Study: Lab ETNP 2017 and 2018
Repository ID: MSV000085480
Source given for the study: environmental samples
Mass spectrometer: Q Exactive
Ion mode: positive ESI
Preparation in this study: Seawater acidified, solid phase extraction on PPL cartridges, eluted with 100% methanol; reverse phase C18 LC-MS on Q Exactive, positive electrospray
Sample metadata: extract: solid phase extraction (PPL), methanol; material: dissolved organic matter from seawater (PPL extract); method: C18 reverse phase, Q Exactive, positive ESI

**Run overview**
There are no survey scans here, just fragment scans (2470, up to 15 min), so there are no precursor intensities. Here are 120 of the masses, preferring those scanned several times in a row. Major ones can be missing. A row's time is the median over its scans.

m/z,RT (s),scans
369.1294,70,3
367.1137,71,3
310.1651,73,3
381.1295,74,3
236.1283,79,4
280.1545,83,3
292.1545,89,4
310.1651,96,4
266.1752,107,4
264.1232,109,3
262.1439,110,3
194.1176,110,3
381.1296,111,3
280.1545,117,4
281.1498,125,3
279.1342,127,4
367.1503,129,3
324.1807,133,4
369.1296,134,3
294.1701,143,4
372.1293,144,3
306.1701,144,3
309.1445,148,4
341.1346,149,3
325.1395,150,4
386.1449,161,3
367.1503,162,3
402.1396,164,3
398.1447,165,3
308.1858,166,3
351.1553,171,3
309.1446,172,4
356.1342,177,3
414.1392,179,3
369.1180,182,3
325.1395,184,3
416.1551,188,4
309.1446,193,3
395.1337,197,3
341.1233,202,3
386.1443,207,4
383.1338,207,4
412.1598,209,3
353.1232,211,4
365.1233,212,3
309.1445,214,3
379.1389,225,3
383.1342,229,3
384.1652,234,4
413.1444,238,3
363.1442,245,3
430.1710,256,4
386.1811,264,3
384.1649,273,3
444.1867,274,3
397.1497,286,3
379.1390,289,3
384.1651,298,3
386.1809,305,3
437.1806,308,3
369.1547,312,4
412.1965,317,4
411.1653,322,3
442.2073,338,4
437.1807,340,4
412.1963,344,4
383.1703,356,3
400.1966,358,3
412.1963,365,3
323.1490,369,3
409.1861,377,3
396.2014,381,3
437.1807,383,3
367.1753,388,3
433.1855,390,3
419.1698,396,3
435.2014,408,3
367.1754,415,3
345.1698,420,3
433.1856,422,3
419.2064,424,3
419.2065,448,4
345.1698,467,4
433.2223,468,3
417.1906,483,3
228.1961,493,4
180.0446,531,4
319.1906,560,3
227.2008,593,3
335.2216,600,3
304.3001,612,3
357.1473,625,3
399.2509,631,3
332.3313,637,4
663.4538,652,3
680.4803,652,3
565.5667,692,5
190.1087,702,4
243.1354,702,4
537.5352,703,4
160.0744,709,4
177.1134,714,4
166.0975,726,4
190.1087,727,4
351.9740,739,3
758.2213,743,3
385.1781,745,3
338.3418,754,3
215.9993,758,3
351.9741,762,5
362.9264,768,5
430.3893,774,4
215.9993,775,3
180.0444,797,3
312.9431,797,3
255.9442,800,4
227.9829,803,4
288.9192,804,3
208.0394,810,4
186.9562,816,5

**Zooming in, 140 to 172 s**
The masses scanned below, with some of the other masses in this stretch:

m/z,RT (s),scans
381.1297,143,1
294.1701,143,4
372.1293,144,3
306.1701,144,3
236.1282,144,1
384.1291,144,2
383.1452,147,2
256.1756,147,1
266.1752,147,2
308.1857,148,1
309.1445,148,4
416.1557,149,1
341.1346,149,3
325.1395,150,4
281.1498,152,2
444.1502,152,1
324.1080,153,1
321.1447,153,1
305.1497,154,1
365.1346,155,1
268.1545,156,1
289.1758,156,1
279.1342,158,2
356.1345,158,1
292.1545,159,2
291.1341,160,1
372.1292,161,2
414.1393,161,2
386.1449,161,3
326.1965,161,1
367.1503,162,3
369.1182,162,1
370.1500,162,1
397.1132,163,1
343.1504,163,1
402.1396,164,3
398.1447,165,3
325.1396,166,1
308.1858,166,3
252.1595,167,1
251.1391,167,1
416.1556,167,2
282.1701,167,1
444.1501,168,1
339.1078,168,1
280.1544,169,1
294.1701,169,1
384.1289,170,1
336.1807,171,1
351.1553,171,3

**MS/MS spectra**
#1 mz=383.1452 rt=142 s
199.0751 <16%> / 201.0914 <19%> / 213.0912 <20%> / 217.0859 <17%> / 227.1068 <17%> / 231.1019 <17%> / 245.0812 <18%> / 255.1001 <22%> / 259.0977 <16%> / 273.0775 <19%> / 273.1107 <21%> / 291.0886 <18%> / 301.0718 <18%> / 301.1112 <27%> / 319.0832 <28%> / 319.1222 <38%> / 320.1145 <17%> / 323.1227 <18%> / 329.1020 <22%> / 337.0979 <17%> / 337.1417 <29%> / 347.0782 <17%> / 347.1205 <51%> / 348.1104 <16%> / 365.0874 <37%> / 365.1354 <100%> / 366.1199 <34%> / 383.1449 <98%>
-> The ion is C17H23N2O8+. Another ion of the same compound would help confirm this. Estimated probability 0.92.
Annotated peaks: 199.0751 C13H11O2+; 201.0914 C13H13O2+; 213.0912 C14H13O2+; 217.0859 C13H13O3+; 227.1068 C15H15O2+; 231.1019 C14H15O3+; 245.0812 C14H13O4+; 259.0977 C15H15O4+; 301.0718 C16H13O6+; 365.1354 C17H21N2O7+ (loss of H2O); 366.1199 C17H20NO8+ (loss of NH3); 383.1449 precursor

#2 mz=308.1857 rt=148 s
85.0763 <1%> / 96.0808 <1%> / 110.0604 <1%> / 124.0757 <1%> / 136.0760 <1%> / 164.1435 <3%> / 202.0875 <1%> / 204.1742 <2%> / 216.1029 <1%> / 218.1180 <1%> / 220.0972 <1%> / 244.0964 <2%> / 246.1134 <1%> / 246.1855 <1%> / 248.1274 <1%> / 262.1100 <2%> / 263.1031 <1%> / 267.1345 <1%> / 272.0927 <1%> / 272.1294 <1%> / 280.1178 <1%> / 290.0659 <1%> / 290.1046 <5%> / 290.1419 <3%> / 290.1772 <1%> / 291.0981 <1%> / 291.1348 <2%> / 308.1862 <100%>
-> Best ion formula, uncertain: C17H26NO4+. This scan alone may not settle the call.

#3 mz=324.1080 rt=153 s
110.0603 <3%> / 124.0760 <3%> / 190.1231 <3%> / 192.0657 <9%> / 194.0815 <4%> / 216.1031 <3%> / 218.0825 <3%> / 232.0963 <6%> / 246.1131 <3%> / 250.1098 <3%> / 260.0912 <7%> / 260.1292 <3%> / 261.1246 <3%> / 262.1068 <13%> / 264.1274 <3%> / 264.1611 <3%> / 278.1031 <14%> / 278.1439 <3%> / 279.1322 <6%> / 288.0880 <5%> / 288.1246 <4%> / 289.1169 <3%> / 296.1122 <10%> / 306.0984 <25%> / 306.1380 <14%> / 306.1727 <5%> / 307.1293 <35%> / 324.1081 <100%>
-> The ion is C15H18NO7+. Estimated probability 0.91.
Annotated peaks: 110.0603 C6H8NO+; 124.0760 C7H10NO+; 190.1231 C12H16NO+; 192.0657 C10H10NO3+; 194.0815 C10H12NO3+; 232.0963 C13H14NO3+ (loss of C2H4O4); 246.1131 C14H16NO3+ (loss of CH2O4); 260.0912 C14H14NO4+ (loss of CH2O2 + H2O); 262.1068 C14H16NO4+ (loss of CH2O3); 278.1031 C14H16NO5+ (loss of CH2O2); 296.1122 C14H18NO6+ (loss of CO); 306.0984 C15H16NO6+ (loss of H2O); 324.1081 precursor

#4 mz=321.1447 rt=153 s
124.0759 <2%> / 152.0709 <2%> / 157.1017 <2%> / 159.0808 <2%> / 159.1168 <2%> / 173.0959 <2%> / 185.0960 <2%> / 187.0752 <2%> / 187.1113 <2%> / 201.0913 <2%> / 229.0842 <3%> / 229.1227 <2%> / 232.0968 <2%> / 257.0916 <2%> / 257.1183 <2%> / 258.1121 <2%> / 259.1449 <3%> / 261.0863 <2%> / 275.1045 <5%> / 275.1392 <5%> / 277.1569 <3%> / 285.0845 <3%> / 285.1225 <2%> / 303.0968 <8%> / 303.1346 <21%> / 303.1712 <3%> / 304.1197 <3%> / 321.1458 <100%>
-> Likely formula C16H20N2O5 ([M+H]+, ion C16H21N2O5+). This scan alone may not settle the call. Estimated probability 0.72.
Annotated peaks: 124.0759 C7H10NO+; 152.0709 C8H10NO2+; 157.1017 C12H13+; 159.0808 C11H11O+; 159.1168 C12H15+; 173.0959 C12H13O+; 185.0960 C13H13O+; 187.0752 C12H11O2+; 187.1113 C13H15O+; 201.0913 C13H13O2+; 229.1227 C15H17O2+ (loss of CH4N2O3); 232.0968 C13H14NO3+ (loss of C3H7NO2); 257.0916 C14H13N2O3+; 258.1121 C15H16NO3+ (loss of CH5NO2); 259.1449 C15H19N2O2+ (loss of CH2O3); 261.0863 C13H13N2O4+ (loss of C3H8O); 275.1392 C15H19N2O3+ (loss of CH2O2); 303.1346 C16H19N2O4+ (loss of H2O); 321.1458 precursor

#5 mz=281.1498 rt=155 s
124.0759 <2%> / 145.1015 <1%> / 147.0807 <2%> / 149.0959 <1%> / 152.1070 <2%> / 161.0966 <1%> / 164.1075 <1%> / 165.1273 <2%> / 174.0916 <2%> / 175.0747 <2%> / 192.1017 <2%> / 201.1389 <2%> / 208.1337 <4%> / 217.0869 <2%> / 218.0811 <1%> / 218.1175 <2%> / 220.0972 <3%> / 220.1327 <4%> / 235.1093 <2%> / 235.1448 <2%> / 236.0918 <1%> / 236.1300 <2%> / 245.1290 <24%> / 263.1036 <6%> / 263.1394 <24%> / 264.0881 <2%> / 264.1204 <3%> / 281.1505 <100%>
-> The ion is C14H21N2O4+. This scan alone may not settle the call. Estimated probability 0.93.
Annotated peaks: 124.0759 C7H10NO+; 145.1015 C11H13+; 147.0807 C10H11O+; 149.0959 C10H13O+; 152.1070 C9H14NO+; 161.0966 C11H13O+; 164.1075 C10H14NO+; 165.1273 C11H17O+; 174.0916 C11H12NO+; 175.0747 C11H11O2+; 192.1017 C11H14NO2+ (loss of C3H7NO2); 201.1389 C13H17N2+ (loss of CH4O4); 208.1337 C12H18NO2+ (loss of C2H3NO2); 217.0869 C13H13O3+; 218.0811 C12H12NO3+; 218.1175 C13H16NO2+ (loss of CH5NO2); 220.0972 C12H14NO3+ (loss of C2H7NO); 220.1327 C13H18NO2+ (loss of CH3NO2); 235.1448 C13H19N2O2+ (loss of CH2O2); 236.0918 C12H14NO4+ (loss of C2H7N); 245.1290 C14H17N2O2+ (loss of 2 H2O); 263.1394 C14H19N2O3+ (loss of H2O); 281.1505 precursor

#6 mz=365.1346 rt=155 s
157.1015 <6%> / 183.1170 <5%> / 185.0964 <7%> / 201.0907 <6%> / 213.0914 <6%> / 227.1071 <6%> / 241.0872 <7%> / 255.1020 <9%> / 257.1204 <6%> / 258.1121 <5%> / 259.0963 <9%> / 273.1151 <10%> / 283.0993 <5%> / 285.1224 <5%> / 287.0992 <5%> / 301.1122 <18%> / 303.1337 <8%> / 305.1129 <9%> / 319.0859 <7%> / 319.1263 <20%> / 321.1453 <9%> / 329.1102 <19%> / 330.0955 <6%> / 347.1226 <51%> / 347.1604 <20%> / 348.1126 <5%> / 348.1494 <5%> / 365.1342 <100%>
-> Best ion formula, uncertain: C17H21N2O7+. This scan alone may not settle the call.

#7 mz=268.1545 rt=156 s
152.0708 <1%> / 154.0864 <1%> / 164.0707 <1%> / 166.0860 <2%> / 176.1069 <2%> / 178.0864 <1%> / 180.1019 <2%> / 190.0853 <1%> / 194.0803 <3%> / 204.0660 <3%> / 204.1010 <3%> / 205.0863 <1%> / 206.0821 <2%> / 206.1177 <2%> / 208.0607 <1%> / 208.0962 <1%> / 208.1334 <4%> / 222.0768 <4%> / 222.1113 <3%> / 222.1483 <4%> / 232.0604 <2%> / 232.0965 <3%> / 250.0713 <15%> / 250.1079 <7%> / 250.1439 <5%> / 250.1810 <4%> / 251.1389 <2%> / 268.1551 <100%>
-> The ion is C14H22NO4+.

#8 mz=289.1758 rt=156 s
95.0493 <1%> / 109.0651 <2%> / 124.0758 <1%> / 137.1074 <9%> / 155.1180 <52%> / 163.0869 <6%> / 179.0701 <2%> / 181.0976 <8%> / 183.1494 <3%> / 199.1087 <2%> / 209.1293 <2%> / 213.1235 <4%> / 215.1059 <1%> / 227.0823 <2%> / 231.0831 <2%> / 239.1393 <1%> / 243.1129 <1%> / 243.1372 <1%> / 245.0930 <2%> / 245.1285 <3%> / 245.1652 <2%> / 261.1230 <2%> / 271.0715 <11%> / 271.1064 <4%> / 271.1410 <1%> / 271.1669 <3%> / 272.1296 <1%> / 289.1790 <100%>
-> Tentative formulas, best first: C13H25N2O5+, score 0.77. Top candidate: [M+H]+ of C13H24N2O5. Under C13H25N2O5+: fragments: 213.1235 C10H17N2O3+, 183.1494 C10H19N2O+, 155.1180 C8H15N2O+, 137.1074 C8H13N2+. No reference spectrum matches.

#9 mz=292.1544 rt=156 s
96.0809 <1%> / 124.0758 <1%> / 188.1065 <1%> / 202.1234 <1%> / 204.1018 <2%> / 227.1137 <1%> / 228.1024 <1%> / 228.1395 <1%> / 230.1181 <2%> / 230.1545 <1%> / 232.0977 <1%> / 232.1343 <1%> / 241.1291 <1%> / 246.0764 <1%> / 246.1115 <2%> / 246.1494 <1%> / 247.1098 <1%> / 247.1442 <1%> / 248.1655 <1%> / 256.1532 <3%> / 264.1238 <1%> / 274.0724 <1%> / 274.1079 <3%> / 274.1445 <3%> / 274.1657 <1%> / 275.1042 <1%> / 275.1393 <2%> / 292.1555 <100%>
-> Likely formula C16H21NO4 ([M+H]+, ion C16H22NO4+). Estimated probability 0.78.
Chance of each structure for C16H21NO4 [M+H]+: 0.07 4-cyano-4-(3,4-dimethoxyphenyl)-5-methylhexanoic acid, COc1ccc(C(C#N)(CCC(=O)O)C(C)C)cc1OC; 0.03 CCOC(=O)CCC1CCc2ccc(OC)cc2NC1=O; 0.90 something else
Annotated peaks: 96.0809 C6H10N+; 124.0758 C7H10NO+; 188.1065 C12H14NO+; 202.1234 C13H16NO+ (loss of C3H6O3); 204.1018 C12H14NO2+ (loss of C4H8O2); 228.1024 C14H14NO2+; 228.1395 C15H18NO+ (loss of CH2O2 + H2O); 230.1181 C14H16NO2+ (loss of C2H6O2); 230.1545 C15H20NO+ (loss of CH2O3); 232.0977 C13H14NO3+ (loss of C3H8O); 232.1343 C14H18NO2+ (loss of C2H4O2); 246.1494 C15H20NO2+ (loss of CH2O2); 248.1655 C15H22NO2+ (loss of CO2); 264.1238 C14H18NO4+ (loss of C2H4); 274.1445 C16H20NO3+ (loss of H2O); 292.1555 precursor

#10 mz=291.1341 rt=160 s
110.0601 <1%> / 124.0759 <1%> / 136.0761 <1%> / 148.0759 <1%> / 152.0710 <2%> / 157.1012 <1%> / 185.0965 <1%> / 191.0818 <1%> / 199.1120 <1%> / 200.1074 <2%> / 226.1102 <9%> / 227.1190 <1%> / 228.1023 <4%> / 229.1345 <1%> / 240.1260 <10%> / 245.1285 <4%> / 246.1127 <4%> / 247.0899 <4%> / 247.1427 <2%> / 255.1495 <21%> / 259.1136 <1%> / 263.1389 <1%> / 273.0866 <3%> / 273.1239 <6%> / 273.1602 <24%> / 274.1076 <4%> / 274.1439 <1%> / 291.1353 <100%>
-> Best ion formula, uncertain: C15H19N2O4+.

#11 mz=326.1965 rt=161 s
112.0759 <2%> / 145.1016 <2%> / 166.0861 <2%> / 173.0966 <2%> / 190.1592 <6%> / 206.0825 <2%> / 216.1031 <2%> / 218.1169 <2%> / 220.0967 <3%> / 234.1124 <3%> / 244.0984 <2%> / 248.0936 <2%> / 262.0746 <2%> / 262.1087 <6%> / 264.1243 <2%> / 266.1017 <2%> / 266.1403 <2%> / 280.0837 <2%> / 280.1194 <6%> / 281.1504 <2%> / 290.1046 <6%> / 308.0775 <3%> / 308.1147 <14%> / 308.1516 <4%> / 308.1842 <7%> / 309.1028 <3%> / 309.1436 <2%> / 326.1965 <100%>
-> Probably not a sample metabolite as such: calcium adduct ion, CaC11H32N3O5+. Estimated probability 0.65.

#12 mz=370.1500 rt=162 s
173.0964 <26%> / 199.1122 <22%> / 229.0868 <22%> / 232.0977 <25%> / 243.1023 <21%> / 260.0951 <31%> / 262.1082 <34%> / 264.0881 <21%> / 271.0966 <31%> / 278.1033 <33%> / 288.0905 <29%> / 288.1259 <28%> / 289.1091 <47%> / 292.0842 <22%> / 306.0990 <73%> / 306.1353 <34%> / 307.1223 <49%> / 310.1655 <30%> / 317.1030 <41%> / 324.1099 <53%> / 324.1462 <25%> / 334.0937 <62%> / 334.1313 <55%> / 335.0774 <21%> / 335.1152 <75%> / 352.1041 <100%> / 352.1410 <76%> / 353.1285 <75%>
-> Best ion formula, uncertain: C17H24NO8+. Another ion of the same compound would help confirm this.

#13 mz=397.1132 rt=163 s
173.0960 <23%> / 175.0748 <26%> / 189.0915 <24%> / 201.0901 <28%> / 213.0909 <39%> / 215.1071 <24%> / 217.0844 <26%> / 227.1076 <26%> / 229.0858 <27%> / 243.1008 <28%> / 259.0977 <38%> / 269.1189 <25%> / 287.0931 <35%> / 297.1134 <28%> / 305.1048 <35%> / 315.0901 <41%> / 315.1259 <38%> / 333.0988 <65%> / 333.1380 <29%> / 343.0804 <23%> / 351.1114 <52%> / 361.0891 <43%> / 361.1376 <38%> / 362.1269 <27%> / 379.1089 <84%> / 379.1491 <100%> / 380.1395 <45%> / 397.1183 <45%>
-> The ion is C18H21O10+. This scan alone may not settle the call.

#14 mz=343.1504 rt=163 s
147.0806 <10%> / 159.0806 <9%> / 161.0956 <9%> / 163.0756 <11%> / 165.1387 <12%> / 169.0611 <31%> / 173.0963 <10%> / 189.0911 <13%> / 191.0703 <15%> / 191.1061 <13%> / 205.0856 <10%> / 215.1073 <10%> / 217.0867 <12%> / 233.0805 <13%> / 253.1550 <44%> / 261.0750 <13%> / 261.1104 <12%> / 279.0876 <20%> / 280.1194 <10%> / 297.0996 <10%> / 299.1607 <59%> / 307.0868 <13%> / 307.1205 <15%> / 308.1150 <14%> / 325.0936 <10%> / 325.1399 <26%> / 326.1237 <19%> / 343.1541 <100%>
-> Precursor loses NH3 to 326.1237, H2O to 325.1399, CO2 to 299.1607. Tentative formulas, best first: C15H23N2O7+, score 0.87. Top candidate: [M+H]+ of C15H22N2O7. Under C15H23N2O7+: peaks explained: 326.1237 C15H20NO7+, 325.1399 C15H21N2O6+, 299.1607 C14H23N2O5+, 253.1550 C13H21N2O3+, 233.0805 C13H13O4+, 217.0867 C13H13O3+, 215.1073 C14H15O2+, 205.0856 C12H13O3+, 191.1061 C12H15O2+, 191.0703 C11H11O3+, 189.0911 C12H13O2+, 173.0963 C12H13O+, 169.0611 C7H9N2O3+, 165.1387 C10H17N2+, 163.0756 C10H11O2+, 161.0956 C11H13O+, 159.0806 C11H11O+, 147.0806 C10H11O+. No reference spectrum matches.

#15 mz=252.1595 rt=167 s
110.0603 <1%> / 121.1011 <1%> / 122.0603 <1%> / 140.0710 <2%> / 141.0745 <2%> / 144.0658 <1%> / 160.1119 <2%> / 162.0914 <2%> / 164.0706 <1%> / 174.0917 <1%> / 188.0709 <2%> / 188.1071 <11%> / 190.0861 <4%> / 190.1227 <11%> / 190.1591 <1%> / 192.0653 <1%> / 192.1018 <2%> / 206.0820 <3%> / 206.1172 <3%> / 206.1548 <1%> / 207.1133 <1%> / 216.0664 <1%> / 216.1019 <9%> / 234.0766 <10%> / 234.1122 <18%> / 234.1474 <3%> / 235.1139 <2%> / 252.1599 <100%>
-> Best ion formula, uncertain: C14H22NO3+.

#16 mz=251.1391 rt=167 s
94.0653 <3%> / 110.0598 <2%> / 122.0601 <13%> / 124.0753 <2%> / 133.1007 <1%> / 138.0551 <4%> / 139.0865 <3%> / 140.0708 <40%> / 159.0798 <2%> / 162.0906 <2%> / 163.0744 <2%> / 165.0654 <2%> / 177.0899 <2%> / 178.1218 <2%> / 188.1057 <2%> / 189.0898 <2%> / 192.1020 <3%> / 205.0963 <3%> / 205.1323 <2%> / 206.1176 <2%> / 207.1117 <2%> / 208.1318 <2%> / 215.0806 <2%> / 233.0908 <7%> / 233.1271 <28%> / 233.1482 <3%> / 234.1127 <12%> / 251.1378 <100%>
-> Likely formula C13H18N2O3 ([M+H]+, ion C13H19N2O3+). Estimated probability 0.88.
Chance of each structure for C13H18N2O3 [M+H]+: 0.14 Cladosin C (major tautomer), CC(C)=C1NC(=O)C(C(=N)C=CCC(C)O)=C1O; 0.86 something else
Annotated peaks: 94.0653 C6H8N+; 110.0598 C6H8NO+; 122.0601 C7H8NO+; 124.0753 C7H10NO+; 138.0551 C7H8NO2+; 139.0865 C7H11N2O+; 140.0708 C7H10NO2+; 159.0798 C11H11O+ (loss of C2H8N2O2); 162.0906 C10H12NO+ (loss of C3H7NO2); 192.1020 C11H14NO2+ (loss of C2H5NO); 206.1176 C12H16NO2+ (loss of CH3NO); 234.1127 C13H16NO3+ (loss of NH3); 251.1378 precursor

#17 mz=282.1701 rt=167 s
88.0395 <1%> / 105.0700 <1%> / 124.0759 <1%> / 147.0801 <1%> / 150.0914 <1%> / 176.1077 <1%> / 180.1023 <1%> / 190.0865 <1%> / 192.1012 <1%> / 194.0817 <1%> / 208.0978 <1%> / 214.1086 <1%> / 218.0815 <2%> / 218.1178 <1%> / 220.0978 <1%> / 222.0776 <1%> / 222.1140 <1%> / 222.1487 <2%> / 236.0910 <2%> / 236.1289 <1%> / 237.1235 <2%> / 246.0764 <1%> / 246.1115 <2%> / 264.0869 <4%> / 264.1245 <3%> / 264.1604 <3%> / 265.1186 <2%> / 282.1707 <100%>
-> Likely formula C15H23NO4 ([M+H]+, ion C15H24NO4+). Estimated probability 0.72.
Annotated peaks: 88.0395 C3H6NO2+; 105.0700 C8H9+; 124.0759 C7H10NO+; 147.0801 C10H11O+; 150.0914 C9H12NO+; 176.1077 C11H14NO+; 180.1023 C10H14NO2+; 192.1012 C11H14NO2+ (loss of C4H10O2); 194.0817 C10H12NO3+ (loss of C5H12O); 208.0978 C11H14NO3+ (loss of C4H10O); 218.1178 C13H16NO2+; 220.0978 C12H14NO3+; 222.1487 C13H20NO2+ (loss of C2H4O2); 236.1289 C13H18NO3+ (loss of C2H6O); 264.1604 C15H22NO3+ (loss of H2O); 282.1707 precursor

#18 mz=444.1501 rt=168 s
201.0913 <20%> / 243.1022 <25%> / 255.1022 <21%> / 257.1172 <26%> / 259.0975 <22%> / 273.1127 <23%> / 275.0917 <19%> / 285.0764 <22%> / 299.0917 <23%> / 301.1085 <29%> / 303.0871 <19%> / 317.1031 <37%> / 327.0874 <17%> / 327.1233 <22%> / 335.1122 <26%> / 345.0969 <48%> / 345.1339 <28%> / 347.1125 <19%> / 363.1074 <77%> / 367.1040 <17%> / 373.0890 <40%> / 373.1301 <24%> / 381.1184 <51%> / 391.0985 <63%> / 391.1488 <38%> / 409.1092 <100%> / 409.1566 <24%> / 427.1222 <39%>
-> The ion is C19H26NO11+. Estimated probability 1.00.
Annotated peaks: 201.0913 C13H13O2+; 243.1022 C15H15O3+; 255.1022 C16H15O3+; 257.1172 C16H17O3+; 259.0975 C15H15O4+; 273.1127 C16H17O4+; 275.0917 C15H15O5+; 285.0764 C16H13O5+; 299.0917 C17H15O5+; 303.0871 C16H15O6+; 317.1031 C17H17O6+; 327.0874 C18H15O6+; 335.1122 C17H19O7+; 345.0969 C18H17O7+; 347.1125 C18H19O7+; 363.1074 C18H19O8+; 367.1040 C17H19O9+ (loss of C2H7NO2); 381.1184 C18H21O9+ (loss of CH5NO2); 391.1488 C16H25NO10+•

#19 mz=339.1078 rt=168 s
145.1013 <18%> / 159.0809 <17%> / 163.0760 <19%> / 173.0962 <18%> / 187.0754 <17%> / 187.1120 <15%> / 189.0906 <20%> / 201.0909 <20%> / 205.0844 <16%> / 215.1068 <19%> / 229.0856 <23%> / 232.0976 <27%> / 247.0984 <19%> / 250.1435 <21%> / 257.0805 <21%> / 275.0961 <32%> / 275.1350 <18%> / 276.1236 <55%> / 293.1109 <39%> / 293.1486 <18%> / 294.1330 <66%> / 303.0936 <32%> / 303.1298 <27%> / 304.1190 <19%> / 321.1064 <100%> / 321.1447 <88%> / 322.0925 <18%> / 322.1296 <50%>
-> Precursor loses C6H8O6 to 163.0760. Low-mass fragments fit 145.1013 C11H13+. Formula: undetermined. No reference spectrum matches.

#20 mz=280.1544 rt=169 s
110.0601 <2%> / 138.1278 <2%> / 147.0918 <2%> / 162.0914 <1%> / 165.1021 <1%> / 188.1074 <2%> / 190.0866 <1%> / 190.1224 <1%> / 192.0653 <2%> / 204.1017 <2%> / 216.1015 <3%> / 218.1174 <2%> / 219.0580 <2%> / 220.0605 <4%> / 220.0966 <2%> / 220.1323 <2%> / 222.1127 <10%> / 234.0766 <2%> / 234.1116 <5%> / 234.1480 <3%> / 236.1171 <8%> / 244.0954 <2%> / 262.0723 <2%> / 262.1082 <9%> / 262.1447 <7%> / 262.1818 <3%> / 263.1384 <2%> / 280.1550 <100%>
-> The ion is C15H22NO4+.

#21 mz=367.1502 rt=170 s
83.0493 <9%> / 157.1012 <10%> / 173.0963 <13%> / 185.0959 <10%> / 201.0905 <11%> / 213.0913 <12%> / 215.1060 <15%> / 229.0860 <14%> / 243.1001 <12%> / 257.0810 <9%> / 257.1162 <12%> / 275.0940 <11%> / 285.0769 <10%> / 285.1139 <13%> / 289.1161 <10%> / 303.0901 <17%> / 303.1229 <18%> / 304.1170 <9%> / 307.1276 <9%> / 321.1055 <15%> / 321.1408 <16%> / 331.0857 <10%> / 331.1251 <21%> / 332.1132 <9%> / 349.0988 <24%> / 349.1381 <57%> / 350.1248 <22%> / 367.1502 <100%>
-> Best ion formula, uncertain: C17H23N2O7+. This scan alone may not settle the call.

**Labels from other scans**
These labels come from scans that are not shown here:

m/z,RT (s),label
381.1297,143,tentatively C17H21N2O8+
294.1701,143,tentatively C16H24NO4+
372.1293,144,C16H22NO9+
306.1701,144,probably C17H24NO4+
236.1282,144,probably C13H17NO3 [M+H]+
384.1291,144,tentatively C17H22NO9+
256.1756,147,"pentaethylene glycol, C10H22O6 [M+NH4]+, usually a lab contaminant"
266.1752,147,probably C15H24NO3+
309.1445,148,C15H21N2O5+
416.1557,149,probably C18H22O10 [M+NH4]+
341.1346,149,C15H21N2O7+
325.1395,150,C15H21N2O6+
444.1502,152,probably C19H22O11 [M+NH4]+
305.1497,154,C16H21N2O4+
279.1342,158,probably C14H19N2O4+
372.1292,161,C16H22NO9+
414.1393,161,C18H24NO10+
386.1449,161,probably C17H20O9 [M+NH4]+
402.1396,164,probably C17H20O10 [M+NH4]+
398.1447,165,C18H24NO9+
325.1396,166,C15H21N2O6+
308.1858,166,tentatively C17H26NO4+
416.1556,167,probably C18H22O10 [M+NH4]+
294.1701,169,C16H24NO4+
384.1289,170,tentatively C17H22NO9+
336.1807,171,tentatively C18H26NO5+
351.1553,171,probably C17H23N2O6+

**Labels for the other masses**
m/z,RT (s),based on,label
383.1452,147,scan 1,probably C17H23N2O8+
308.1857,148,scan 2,tentatively C17H26NO4+
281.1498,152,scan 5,probably C14H21N2O4+
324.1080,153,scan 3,C15H18NO7+
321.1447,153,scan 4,probably C16H20N2O5 [M+H]+
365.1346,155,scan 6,tentatively C17H21N2O7+
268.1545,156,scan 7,probably C14H22NO4+
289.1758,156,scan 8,no label
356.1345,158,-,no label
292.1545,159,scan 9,probably C16H21NO4 [M+H]+
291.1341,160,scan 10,tentatively C15H19N2O4+
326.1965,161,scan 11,probably a calcium adduct ion
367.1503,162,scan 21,tentatively C17H23N2O7+
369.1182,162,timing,probably [M+H]+ of the molecule that gives 386.1449 (C17H20O9)
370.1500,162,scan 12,tentatively C17H24NO8+
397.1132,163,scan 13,probably C18H21O10+
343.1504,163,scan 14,no label
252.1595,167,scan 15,tentatively C14H22NO3+
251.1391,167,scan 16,probably C13H18N2O3 [M+H]+
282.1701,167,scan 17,probably C15H23NO4 [M+H]+
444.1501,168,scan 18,C19H26NO11+
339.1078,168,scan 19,no label
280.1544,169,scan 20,probably C15H22NO4+

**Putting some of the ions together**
- At 161 s, 2 masses probably come from one molecule, C17H20O9: 386.1449 [M+NH4]+ and 369.1182 [M+H]+.